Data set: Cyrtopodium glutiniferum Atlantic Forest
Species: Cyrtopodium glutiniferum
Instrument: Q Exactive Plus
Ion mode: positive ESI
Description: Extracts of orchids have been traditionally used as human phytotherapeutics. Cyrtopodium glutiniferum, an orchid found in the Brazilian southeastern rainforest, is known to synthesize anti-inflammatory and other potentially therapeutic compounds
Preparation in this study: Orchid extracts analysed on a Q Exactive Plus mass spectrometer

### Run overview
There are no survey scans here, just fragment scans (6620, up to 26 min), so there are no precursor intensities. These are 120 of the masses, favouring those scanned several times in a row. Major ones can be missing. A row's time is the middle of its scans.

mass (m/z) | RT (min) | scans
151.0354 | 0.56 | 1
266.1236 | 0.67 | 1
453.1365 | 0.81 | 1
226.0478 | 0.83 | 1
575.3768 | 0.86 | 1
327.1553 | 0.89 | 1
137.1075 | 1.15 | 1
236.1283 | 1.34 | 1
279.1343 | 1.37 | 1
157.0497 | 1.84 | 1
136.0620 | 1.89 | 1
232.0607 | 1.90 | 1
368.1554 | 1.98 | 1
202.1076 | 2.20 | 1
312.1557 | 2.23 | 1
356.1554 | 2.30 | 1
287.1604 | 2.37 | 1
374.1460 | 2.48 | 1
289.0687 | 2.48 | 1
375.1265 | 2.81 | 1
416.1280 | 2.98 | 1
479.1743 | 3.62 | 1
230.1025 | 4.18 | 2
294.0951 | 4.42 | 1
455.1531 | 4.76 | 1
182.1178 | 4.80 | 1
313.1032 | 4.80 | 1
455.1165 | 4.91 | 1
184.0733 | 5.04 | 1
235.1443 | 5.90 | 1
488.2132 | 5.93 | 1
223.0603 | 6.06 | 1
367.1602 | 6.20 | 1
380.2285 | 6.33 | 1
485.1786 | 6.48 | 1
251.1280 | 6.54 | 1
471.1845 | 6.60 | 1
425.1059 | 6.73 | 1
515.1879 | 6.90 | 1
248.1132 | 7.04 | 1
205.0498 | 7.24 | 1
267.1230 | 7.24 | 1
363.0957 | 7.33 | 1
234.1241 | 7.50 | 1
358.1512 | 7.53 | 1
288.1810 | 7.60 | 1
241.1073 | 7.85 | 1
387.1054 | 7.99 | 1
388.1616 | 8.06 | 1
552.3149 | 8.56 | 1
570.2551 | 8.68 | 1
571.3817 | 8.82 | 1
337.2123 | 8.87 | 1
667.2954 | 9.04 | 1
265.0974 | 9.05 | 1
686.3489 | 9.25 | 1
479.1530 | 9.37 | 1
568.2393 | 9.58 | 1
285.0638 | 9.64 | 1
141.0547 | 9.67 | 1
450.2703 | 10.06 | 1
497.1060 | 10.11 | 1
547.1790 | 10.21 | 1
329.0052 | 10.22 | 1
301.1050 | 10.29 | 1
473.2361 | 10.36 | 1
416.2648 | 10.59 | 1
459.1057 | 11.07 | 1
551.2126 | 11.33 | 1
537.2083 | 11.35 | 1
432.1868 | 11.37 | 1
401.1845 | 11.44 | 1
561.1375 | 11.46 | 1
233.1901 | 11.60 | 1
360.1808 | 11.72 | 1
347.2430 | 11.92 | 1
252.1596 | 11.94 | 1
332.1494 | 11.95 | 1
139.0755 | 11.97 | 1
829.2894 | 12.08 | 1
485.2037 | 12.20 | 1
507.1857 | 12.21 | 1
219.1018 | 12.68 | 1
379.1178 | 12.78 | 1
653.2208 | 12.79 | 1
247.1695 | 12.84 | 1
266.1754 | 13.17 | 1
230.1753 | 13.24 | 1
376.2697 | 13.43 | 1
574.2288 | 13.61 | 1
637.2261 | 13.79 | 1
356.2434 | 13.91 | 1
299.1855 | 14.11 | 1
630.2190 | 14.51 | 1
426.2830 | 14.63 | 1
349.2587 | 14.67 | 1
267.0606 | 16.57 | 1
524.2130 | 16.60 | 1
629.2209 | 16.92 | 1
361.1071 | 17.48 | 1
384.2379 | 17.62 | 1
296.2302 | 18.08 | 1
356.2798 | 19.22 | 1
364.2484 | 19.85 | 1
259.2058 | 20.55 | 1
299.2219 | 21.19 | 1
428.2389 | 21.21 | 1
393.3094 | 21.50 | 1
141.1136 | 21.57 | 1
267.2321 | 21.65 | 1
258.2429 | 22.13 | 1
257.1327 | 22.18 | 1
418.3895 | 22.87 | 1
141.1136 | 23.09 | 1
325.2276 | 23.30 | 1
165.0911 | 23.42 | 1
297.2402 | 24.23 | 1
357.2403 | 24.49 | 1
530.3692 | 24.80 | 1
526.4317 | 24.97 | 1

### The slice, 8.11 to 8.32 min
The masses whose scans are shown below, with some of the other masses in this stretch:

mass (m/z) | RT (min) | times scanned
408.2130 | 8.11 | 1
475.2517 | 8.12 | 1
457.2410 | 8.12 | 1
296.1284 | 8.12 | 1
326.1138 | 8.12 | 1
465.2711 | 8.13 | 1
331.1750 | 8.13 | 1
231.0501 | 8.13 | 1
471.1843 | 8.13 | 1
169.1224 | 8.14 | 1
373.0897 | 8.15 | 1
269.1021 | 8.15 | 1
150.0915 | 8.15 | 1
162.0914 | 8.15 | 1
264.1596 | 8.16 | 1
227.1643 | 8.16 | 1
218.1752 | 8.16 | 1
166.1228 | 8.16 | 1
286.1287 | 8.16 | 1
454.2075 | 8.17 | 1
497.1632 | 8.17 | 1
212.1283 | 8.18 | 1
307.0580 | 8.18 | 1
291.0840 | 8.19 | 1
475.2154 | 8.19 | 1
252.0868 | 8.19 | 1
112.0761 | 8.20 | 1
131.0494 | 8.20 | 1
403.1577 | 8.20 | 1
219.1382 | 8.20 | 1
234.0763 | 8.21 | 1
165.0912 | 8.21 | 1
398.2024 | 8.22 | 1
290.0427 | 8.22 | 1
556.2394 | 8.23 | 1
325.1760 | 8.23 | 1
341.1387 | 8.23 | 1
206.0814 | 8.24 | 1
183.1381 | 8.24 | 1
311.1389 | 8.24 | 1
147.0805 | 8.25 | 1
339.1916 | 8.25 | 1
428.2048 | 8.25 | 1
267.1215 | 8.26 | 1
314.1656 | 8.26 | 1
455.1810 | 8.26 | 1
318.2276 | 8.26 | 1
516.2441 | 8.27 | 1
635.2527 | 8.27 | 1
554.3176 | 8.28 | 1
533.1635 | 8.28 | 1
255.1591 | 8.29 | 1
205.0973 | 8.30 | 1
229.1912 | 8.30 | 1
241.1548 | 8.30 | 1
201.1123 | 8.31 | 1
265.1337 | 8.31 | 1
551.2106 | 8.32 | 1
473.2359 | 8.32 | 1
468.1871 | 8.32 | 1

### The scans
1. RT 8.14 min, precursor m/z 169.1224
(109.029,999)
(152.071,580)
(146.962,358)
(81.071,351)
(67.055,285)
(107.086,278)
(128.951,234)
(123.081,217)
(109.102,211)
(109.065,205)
Composition C10H17O2+; not identified further. (p = 1.00).
Annotated peaks:
  123.081 = C8H11O+ (C2H6O lost)
  109.102 = C8H13+ (C2H4O2 lost)
  109.065 = C7H9O+ (C3H8O lost)
  107.086 = C8H11+ (C2H6O2 lost)
  81.071 = C6H9+ (C4H8O2 lost)
  67.055 = C5H7+
Possible structures for C10H16O2 [M+H]+ (probability):
  jasmolactone, CC=CCCC1CCCC(=O)O1: 0.19
  3,6-dimethyl-octahydro-1-benzofuran-2-one, CC1CCC2C(C1)OC(=O)C2C: 0.11
  none of these: 0.70

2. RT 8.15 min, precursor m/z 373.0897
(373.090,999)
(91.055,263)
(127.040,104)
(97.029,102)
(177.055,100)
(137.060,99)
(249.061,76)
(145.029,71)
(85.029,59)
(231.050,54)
Low-mass fragments fit 137.060 C8H9O2+, 127.040 C6H7O3+, 97.029 C5H5O2+, 91.055 C7H7+, 85.029 C4H5O2+. No formula scored well. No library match.

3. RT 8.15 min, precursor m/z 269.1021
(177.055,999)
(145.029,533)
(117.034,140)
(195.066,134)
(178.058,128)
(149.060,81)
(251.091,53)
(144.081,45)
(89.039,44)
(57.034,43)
C13H17O6+; most likely C13H16O6 as [M+H]+. No structure assigned. (p = 0.96). Class: Cinnamic acids and derivatives.
Annotated peaks:
  195.066 = C10H11O4+ (C3H6O2 lost)
  177.055 = C10H9O3+ (C3H8O3 lost)
  149.060 = C9H9O2+
  145.029 = C9H5O2+
  117.034 = C8H5O+
  89.039 = C7H5+
  57.034 = C3H5O+
Possible structures for C13H16O6 [M+H]+ (probability):
  COc1cc(C=CC(=O)O)ccc1OCC(O)CO: 0.14
  none of these: 0.86

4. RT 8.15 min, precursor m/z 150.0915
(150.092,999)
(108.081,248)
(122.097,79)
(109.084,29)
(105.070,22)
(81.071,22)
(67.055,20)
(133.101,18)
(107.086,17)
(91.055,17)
Composition C9H12NO+; not identified further. (p = 1.00).
Annotated peaks:
  150.092 = C9H12NO+ precursor
  122.097 = C8H12N+ (CO lost)
  108.081 = C7H10N+ (C2H2O lost)
  107.086 = C8H11+ (HNCO lost)
  105.070 = C8H9+ (CH3NO lost)
  91.055 = C7H7+ (C2H5NO lost)
  81.071 = C6H9+ (C3H3NO lost)
  67.055 = C5H7+ (C4H5NO lost)

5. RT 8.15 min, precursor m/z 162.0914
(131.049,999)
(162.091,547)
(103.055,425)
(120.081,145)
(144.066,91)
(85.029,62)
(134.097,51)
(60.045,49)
Composition C10H12NO+; not identified further. (p = 0.99).
Annotated peaks:
  162.091 = C10H12NO+ precursor
  134.097 = C9H12N+ (CO lost)
  131.049 = C9H7O+ (CH5N lost)
  120.081 = C8H10N+ (C2H2O lost)
  103.055 = C8H7+ (C2H5NO lost)
  60.045 = C2H6NO+

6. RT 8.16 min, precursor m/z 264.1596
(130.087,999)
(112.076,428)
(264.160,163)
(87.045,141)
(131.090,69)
Composition C15H22NO3+; not identified further. (p = 1.00).
Annotated peaks:
  264.160 = C15H22NO3+ precursor
  130.087 = C6H12NO2+
  112.076 = C6H10NO+
  87.045 = C4H7O2+

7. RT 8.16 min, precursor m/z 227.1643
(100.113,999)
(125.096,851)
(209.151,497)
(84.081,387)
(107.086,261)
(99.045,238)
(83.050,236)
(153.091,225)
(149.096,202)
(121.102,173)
Low-mass fragments fit 125.096 C8H13O+, 121.102 C9H13+, 107.086 C8H11+, 99.045 C5H7O2+, 83.050 C5H7O+. No formula scored well. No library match.

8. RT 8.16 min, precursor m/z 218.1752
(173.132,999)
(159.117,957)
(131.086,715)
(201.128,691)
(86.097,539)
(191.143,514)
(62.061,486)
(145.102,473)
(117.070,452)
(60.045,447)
Composition C11H24NO3+; not identified further. This scan alone may not settle the call. Some main peaks are unassigned, so the spectrum may be mixed.

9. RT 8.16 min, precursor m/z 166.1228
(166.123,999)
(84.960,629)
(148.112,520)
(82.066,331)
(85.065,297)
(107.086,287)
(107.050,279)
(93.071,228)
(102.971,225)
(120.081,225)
Composition C10H16NO+; not identified further. (p = 0.98).
Annotated peaks:
  166.123 = C10H16NO+ precursor
  148.112 = C10H14N+ (H2O lost)
  120.081 = C8H10N+ (C2H6O lost)
  107.086 = C8H11+ (C2H5NO lost)
  107.050 = C7H7O+ (C3H9N lost)
  93.071 = C7H9+ (C3H7NO lost)
  85.065 = C5H9O+ (C5H7N lost)
  82.066 = C5H8N+ (C5H8O lost)

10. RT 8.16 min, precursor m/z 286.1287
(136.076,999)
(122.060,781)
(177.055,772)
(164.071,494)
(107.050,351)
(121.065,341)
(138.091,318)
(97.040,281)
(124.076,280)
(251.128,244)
Elutes with scan 3, and together they fit one molecule, C13H16O6, as [M+H]+ there and [M+NH4]+ here. That would make the ion C13H20NO6+.
Annotated peaks:
  177.055 = C10H9O3+
  164.071 = C9H10NO2+
  121.065 = C8H9O+
  107.050 = C7H7O+

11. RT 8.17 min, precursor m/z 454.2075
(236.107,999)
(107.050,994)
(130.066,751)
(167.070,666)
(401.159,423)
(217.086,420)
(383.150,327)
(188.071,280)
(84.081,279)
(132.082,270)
Low-mass fragments fit 132.082 C9H10N+, 130.066 C9H8N+, 107.050 C7H7O+, 84.081 C5H10N+. No formula scored well. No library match.

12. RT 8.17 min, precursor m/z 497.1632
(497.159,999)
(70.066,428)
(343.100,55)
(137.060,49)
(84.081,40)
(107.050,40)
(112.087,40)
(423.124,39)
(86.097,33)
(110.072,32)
Low-mass fragments fit 112.087 C5H10N3+, 110.072 C5H8N3+, 107.050 C7H7O+, 86.097 C5H12N+, 84.081 C5H10N+, 70.066 C4H8N+. No formula scored well. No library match.

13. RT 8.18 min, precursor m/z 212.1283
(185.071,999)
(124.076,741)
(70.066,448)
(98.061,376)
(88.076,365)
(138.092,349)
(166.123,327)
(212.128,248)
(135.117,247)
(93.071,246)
Composition C11H18NO3+; not identified further. (p = 1.00).
Annotated peaks:
  212.128 = C11H18NO3+ precursor
  166.123 = C10H16NO+ (CH2O2 lost)
  138.092 = C8H12NO+ (C3H6O2 lost)
  135.117 = C10H15+ (CH3NO3 lost)
  124.076 = C7H10NO+ (C4H8O2 lost)
  98.061 = C5H8NO+
  93.071 = C7H9+
  88.076 = C4H10NO+
  70.066 = C4H8N+

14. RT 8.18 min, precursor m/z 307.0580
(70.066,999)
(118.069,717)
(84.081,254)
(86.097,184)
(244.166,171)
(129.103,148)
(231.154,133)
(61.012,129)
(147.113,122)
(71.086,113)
Elutes with scan 3, and the two masses fit one molecule, C13H16O6, as [M+H]+ there and [M+K]+ here. Without that clue: Low-mass fragments fit 129.103 C6H13N2O+, 86.097 C5H12N+, 84.081 C5H10N+, 71.086 C5H11+. No formula scored well. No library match.

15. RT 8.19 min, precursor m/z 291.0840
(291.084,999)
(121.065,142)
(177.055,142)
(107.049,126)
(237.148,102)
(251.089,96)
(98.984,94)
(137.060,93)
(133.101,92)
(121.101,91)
Comes out with scan 3, and together they fit one molecule, C13H16O6, as [M+H]+ there and [M+Na]+ here. Without that clue: Low-mass fragments fit 133.101 C10H13+, 121.101 C9H13+, 121.065 C8H9O+, 107.049 C7H7O+. No formula scored well. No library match.

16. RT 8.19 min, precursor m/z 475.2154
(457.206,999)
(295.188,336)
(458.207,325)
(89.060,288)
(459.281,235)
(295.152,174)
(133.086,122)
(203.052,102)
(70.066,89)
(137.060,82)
Precursor loses H2O to 457.206, C6H12O6 to 295.152. Low-mass fragments fit 133.086 C6H13O3+, 89.060 C4H9O2+, 70.066 C4H8N+. No formula scored well. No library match.

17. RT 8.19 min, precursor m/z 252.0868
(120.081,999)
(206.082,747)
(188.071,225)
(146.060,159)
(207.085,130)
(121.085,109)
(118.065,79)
Composition C12H14NO5+; not identified further. (p = 1.00). Class: Carboxylic acids and derivatives.
Annotated peaks:
  206.082 = C11H12NO3+ (CH2O2 lost)
  188.071 = C11H10NO2+ (CH2O2 + H2O lost)
  146.060 = C9H8NO+
  120.081 = C8H10N+
  118.065 = C8H8N+

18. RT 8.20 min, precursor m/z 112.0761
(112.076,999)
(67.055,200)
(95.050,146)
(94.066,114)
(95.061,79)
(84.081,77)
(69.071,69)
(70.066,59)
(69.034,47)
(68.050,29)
Composition C6H10NO+; not identified further. (p = 1.00).
Annotated peaks:
  112.076 = C6H10NO+ precursor
  95.050 = C6H7O+ (NH3 lost)
  94.066 = C6H8N+ (H2O lost)
  84.081 = C5H10N+ (CO lost)
  70.066 = C4H8N+ (C2H2O lost)
  69.071 = C5H9+ (HNCO lost)
  69.034 = C4H5O+ (C2H5N lost)
  68.050 = C4H6N+ (C2H4O lost)
  67.055 = C5H7+ (CH3NO lost)
Possible structures (probability):
  vigabatrin, C=CC(N)CCC(=O)O as [M+H-H2O]+: 0.18
  1,2,3,6-tetrahydroazepin-7-one, O=C1CC=CCCN1 as [M+H]+: 0.10
  4-methyl-2,5-dihydro-1H-pyridin-6-one, CC1=CCNC(=O)C1 as [M+H]+: 0.07
  4-prop-1-en-2-ylazetidin-2-one, C=C(C)C1CC(=O)N1 as [M+H]+: 0.03
  none of these: 0.62

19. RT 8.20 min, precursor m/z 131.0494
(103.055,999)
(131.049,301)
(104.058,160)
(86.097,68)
Composition C9H7O+; not identified further. This scan alone may not settle the call. (p = 0.94).
Annotated peaks:
  131.049 = C9H7O+ precursor
  103.055 = C8H7+ (CO lost)

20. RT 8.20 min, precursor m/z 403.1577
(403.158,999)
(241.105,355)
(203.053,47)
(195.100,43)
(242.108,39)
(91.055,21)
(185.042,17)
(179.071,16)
C16H28NaO10+; most likely C16H28O10 as [M+Na]+. No structure assigned. (p = 0.99).
Annotated peaks:
  403.158 = C16H28NaO10+ precursor
  241.105 = C10H18NaO5+
  203.053 = C6H12NaO6+
  195.100 = C9H16NaO3+
  185.042 = C6H10NaO5+
  179.071 = C10H11O3+
  91.055 = C7H7+

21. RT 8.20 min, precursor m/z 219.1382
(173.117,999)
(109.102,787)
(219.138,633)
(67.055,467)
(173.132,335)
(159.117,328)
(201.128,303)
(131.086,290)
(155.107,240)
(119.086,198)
Composition C14H19O2+; not identified further. (p = 0.98).
Annotated peaks:
  219.138 = C14H19O2+ precursor
  201.128 = C14H17O+ (H2O lost)
  173.132 = C13H17+ (CH2O2 lost)
  159.117 = C12H15+ (C2H4O2 lost)
  155.107 = C9H15O2+ (C5H4 lost)
  131.086 = C10H11+ (C4H8O2 lost)
  119.086 = C9H11+
  109.102 = C8H13+
  67.055 = C5H7+

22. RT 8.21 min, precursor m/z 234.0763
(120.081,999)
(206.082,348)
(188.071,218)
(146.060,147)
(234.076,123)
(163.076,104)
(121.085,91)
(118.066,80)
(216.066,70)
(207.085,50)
Composition C12H12NO4+; not identified further. (p = 1.00). Class: Carboxylic acids and derivatives.
Annotated peaks:
  234.076 = C12H12NO4+ precursor
  216.066 = C12H10NO3+ (H2O lost)
  206.082 = C11H12NO3+ (CO lost)
  188.071 = C11H10NO2+ (CH2O2 lost)
  163.076 = C10H11O2+ (C2HNO2 lost)
  146.060 = C9H8NO+ (C3H4O3 lost)
  120.081 = C8H10N+
  118.066 = C8H8N+

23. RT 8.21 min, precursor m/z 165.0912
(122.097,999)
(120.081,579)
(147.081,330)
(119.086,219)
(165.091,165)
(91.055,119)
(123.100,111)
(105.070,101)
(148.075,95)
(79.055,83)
Precursor loses H2O to 147.081, CH2O2 to 119.086, C2H4O2 to 105.070. Low-mass fragments fit 147.081 C10H11O+, 120.081 C8H10N+, 119.086 C9H11+, 105.070 C8H9+, 91.055 C7H7+, 79.055 C6H7+. No formula scored well. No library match.

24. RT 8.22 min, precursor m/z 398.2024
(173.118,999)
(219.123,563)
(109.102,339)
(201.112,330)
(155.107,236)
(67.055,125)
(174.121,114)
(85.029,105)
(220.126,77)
Appears at about the same time as scan 20, and together they fit one molecule, C16H28O10, as [M+Na]+ there and [M+NH4]+ here. That would make the ion C16H32NO10+.
Annotated peaks:
  219.123 = C10H19O5+
  201.112 = C10H17O4+
  173.118 = C9H17O3+
  155.107 = C9H15O2+
  109.102 = C8H13+
  85.029 = C4H5O2+
  67.055 = C5H7+

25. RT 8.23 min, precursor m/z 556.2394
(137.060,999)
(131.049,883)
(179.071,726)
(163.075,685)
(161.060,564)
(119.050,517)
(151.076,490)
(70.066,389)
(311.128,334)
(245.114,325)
Composition C26H38NO12+; not identified further. (p = 1.00).
Annotated peaks:
  179.071 = C10H11O3+
  163.075 = C10H11O2+
  161.060 = C10H9O2+
  151.076 = C9H11O2+
  137.060 = C8H9O2+
  131.049 = C9H7O+
  119.050 = C8H7O+

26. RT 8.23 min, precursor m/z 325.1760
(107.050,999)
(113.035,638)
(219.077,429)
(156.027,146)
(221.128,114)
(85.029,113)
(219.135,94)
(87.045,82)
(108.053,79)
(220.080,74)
Low-mass fragments fit 113.035 C4H5N2O2+, 107.050 C7H7O+, 85.029 C4H5O2+. Formula candidates: C16H25N2O5+, score 0.26. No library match.

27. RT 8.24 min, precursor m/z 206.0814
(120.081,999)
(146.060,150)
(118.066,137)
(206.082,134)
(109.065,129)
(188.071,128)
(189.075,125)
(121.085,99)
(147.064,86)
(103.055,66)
Composition C11H12NO3+; not identified further. Possibly formed in the source. (p = 1.00).
Annotated peaks:
  206.082 = C11H12NO3+ precursor
  188.071 = C11H10NO2+ (H2O lost)
  146.060 = C9H8NO+ (C2H4O2 lost)
  120.081 = C8H10N+ (C3H2O3 lost)
  118.066 = C8H8N+ (C3H4O3 lost)
  109.065 = C7H9O+ (C4H3NO2 lost)
  103.055 = C8H7+

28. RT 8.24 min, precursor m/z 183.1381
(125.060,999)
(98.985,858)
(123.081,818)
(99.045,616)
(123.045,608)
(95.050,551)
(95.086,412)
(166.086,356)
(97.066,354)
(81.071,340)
Composition C11H19O2+; not identified further. (p = 0.98).
Annotated peaks:
  125.060 = C7H9O2+ (C4H10 lost)
  123.081 = C8H11O+ (C3H8O lost)
  99.045 = C5H7O2+ (C6H12 lost)
  97.066 = C6H9O+ (C5H10O lost)
  95.086 = C7H11+ (C4H8O2 lost)
  95.050 = C6H7O+ (C5H12O lost)
  81.071 = C6H9+
Possible structures for C11H18O2 [M+H]+ (probability):
  6-(3-hexenyl)tetrahydro-2H-pyran-2-one, CCC=CCCC1CCCC(=O)O1: 0.24
  5-methyl-5-(4-methylpent-3-enyl)oxolan-2-one, CC(C)=CCCC1(C)CCC(=O)O1: 0.04
  4-Hydroxy-4-methyl-7-decenoic acid gamma-lactone, CCC=CCCC1(C)CCC(=O)O1: 0.03
  none of these: 0.69

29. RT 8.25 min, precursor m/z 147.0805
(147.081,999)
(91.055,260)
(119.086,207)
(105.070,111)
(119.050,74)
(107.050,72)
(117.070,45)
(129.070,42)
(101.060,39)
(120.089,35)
Composition C10H11O+; not identified further. (p = 1.00).
Annotated peaks:
  147.081 = C10H11O+ precursor
  129.070 = C10H9+ (H2O lost)
  119.086 = C9H11+ (CO lost)
  119.050 = C8H7O+ (C2H4 lost)
  117.070 = C9H9+ (CH2O lost)
  107.050 = C7H7O+ (C3H4 lost)
  105.070 = C8H9+ (C2H2O lost)
  91.055 = C7H7+ (C3H4O lost)

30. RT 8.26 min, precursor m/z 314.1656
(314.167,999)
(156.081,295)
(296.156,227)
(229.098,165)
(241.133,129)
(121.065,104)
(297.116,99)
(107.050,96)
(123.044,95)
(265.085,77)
Precursor loses H2O to 296.156. Low-mass fragments fit 156.081 C11H10N+, 107.050 C7H7O+. No formula scored well. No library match.

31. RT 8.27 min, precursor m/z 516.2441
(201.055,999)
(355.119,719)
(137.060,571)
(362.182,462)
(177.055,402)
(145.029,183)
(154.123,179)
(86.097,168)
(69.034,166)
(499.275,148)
Low-mass fragments fit 86.097 C5H12N+. No formula scored well. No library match.

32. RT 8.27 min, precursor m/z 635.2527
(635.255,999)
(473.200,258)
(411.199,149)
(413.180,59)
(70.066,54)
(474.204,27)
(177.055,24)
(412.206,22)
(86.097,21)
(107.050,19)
Low-mass fragments fit 107.050 C7H7O+, 86.097 C5H12N+, 70.066 C4H8N+. No formula scored well. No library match.

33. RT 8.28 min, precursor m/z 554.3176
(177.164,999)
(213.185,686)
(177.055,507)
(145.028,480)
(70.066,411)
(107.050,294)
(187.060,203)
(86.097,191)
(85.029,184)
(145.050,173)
Ion formula probably C25H48NO12+. (p = 0.82).
Annotated peaks:
  213.185 = C13H25O2+
  187.060 = C8H11O5+
  177.164 = C13H21+
  177.055 = C10H9O3+
  145.050 = C6H9O4+
  145.028 = C9H5O2+
  107.050 = C7H7O+
  85.029 = C4H5O2+

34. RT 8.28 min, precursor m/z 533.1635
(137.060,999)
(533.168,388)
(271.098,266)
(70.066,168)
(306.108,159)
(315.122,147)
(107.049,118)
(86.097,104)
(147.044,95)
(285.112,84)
Low-mass fragments fit 107.049 C7H7O+, 86.097 C5H12N+, 70.066 C4H8N+. No formula scored well. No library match.

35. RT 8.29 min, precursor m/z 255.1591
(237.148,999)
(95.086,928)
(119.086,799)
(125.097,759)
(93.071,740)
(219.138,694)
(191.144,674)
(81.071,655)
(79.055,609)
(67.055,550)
C14H23O4+; most likely C14H22O4 as [M+H]+. No structure assigned. (p = 0.89).
Annotated peaks:
  219.138 = C14H19O2+ (2 H2O lost)
  191.144 = C13H19O+ (CH2O2 + H2O lost)
  125.097 = C8H13O+
  119.086 = C9H11+
  95.086 = C7H11+
  93.071 = C7H9+
  81.071 = C6H9+
  79.055 = C6H7+
  67.055 = C5H7+

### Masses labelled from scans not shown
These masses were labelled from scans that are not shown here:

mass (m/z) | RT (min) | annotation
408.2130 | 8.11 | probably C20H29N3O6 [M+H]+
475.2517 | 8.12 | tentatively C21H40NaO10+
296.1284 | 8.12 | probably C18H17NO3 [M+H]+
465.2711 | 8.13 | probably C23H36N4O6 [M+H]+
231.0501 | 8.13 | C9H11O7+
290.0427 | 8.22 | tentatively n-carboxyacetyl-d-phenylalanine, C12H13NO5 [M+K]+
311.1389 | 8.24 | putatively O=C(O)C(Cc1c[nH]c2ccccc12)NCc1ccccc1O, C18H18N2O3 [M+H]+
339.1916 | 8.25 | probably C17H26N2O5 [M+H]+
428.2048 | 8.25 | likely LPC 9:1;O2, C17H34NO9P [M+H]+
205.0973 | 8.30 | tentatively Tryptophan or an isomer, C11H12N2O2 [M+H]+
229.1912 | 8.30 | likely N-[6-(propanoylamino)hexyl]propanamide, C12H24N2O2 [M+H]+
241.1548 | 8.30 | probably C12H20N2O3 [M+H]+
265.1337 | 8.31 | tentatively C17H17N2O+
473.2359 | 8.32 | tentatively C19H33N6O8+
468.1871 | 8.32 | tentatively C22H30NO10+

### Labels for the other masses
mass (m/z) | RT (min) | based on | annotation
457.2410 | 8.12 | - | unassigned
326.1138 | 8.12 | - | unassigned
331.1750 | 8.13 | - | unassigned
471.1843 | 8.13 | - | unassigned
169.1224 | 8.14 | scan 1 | C10H17O2+
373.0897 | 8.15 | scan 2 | unassigned
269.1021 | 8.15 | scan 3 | probably C13H16O6 [M+H]+
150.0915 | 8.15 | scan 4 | C9H12NO+
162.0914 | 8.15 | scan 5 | C10H12NO+
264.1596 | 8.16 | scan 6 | C15H22NO3+
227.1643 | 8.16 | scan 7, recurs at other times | unassigned (perhaps background, or a peak's tail)
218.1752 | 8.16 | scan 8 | probably C11H24NO3+ (the spectrum may be mixed)
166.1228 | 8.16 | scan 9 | C10H16NO+
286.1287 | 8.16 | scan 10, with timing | probably [M+NH4]+ of the molecule that gives 269.1021 (C13H16O6)
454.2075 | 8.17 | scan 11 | unassigned
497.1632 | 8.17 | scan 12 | unassigned
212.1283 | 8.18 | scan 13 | C11H18NO3+
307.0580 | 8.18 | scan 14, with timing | probably [M+K]+ of the molecule that gives 269.1021 (C13H16O6)
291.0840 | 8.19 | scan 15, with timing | probably [M+Na]+ of the molecule that gives 269.1021 (C13H16O6)
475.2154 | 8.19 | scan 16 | unassigned
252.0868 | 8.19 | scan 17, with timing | probably [M+H]+ of the molecule that gives 290.0427 (tentatively n-carboxyacetyl-d-phenylalanine)
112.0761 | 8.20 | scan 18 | C6H10NO+
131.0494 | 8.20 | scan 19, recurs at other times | probably C9H7O+ (perhaps background, or a peak's tail)
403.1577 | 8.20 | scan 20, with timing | probably [M+Na]+ of the molecule that gives 398.2024 (C16H28O10)
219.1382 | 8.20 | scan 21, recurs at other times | C14H19O2+ (perhaps background, or a peak's tail)
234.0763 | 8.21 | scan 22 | C12H12NO4+
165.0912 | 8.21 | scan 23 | unassigned
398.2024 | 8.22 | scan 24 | probably C16H28O10 [M+NH4]+
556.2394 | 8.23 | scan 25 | C26H38NO12+
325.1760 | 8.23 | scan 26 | unassigned
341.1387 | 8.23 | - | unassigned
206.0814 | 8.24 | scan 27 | C11H12NO3+
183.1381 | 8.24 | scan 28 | C11H19O2+
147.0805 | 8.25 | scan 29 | C10H11O+
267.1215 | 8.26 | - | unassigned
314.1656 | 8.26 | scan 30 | unassigned
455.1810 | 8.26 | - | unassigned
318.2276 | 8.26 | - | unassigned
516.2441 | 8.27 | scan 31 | unassigned
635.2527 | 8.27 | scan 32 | unassigned
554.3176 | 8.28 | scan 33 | tentatively C25H48NO12+
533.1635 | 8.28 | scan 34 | unassigned
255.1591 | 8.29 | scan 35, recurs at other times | probably C14H22O4 [M+H]+ (perhaps background, or a peak's tail)
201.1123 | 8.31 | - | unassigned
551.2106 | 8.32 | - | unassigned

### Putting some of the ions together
- At 8.15 min, 4 masses probably come from one molecule, C13H16O6: 269.1021 [M+H]+, 291.0840 [M+Na]+, 286.1287 [M+NH4]+ and 307.0580 [M+K]+.
- At 8.22 min, 2 masses probably come from one molecule, C16H28O10: 398.2024 [M+NH4]+ and 403.1577 [M+Na]+.
- At 8.22 min, 2 masses probably come from one molecule, tentatively n-carboxyacetyl-d-phenylalanine (C12H13NO5): 290.0427 [M+K]+ and 252.0868 [M+H]+.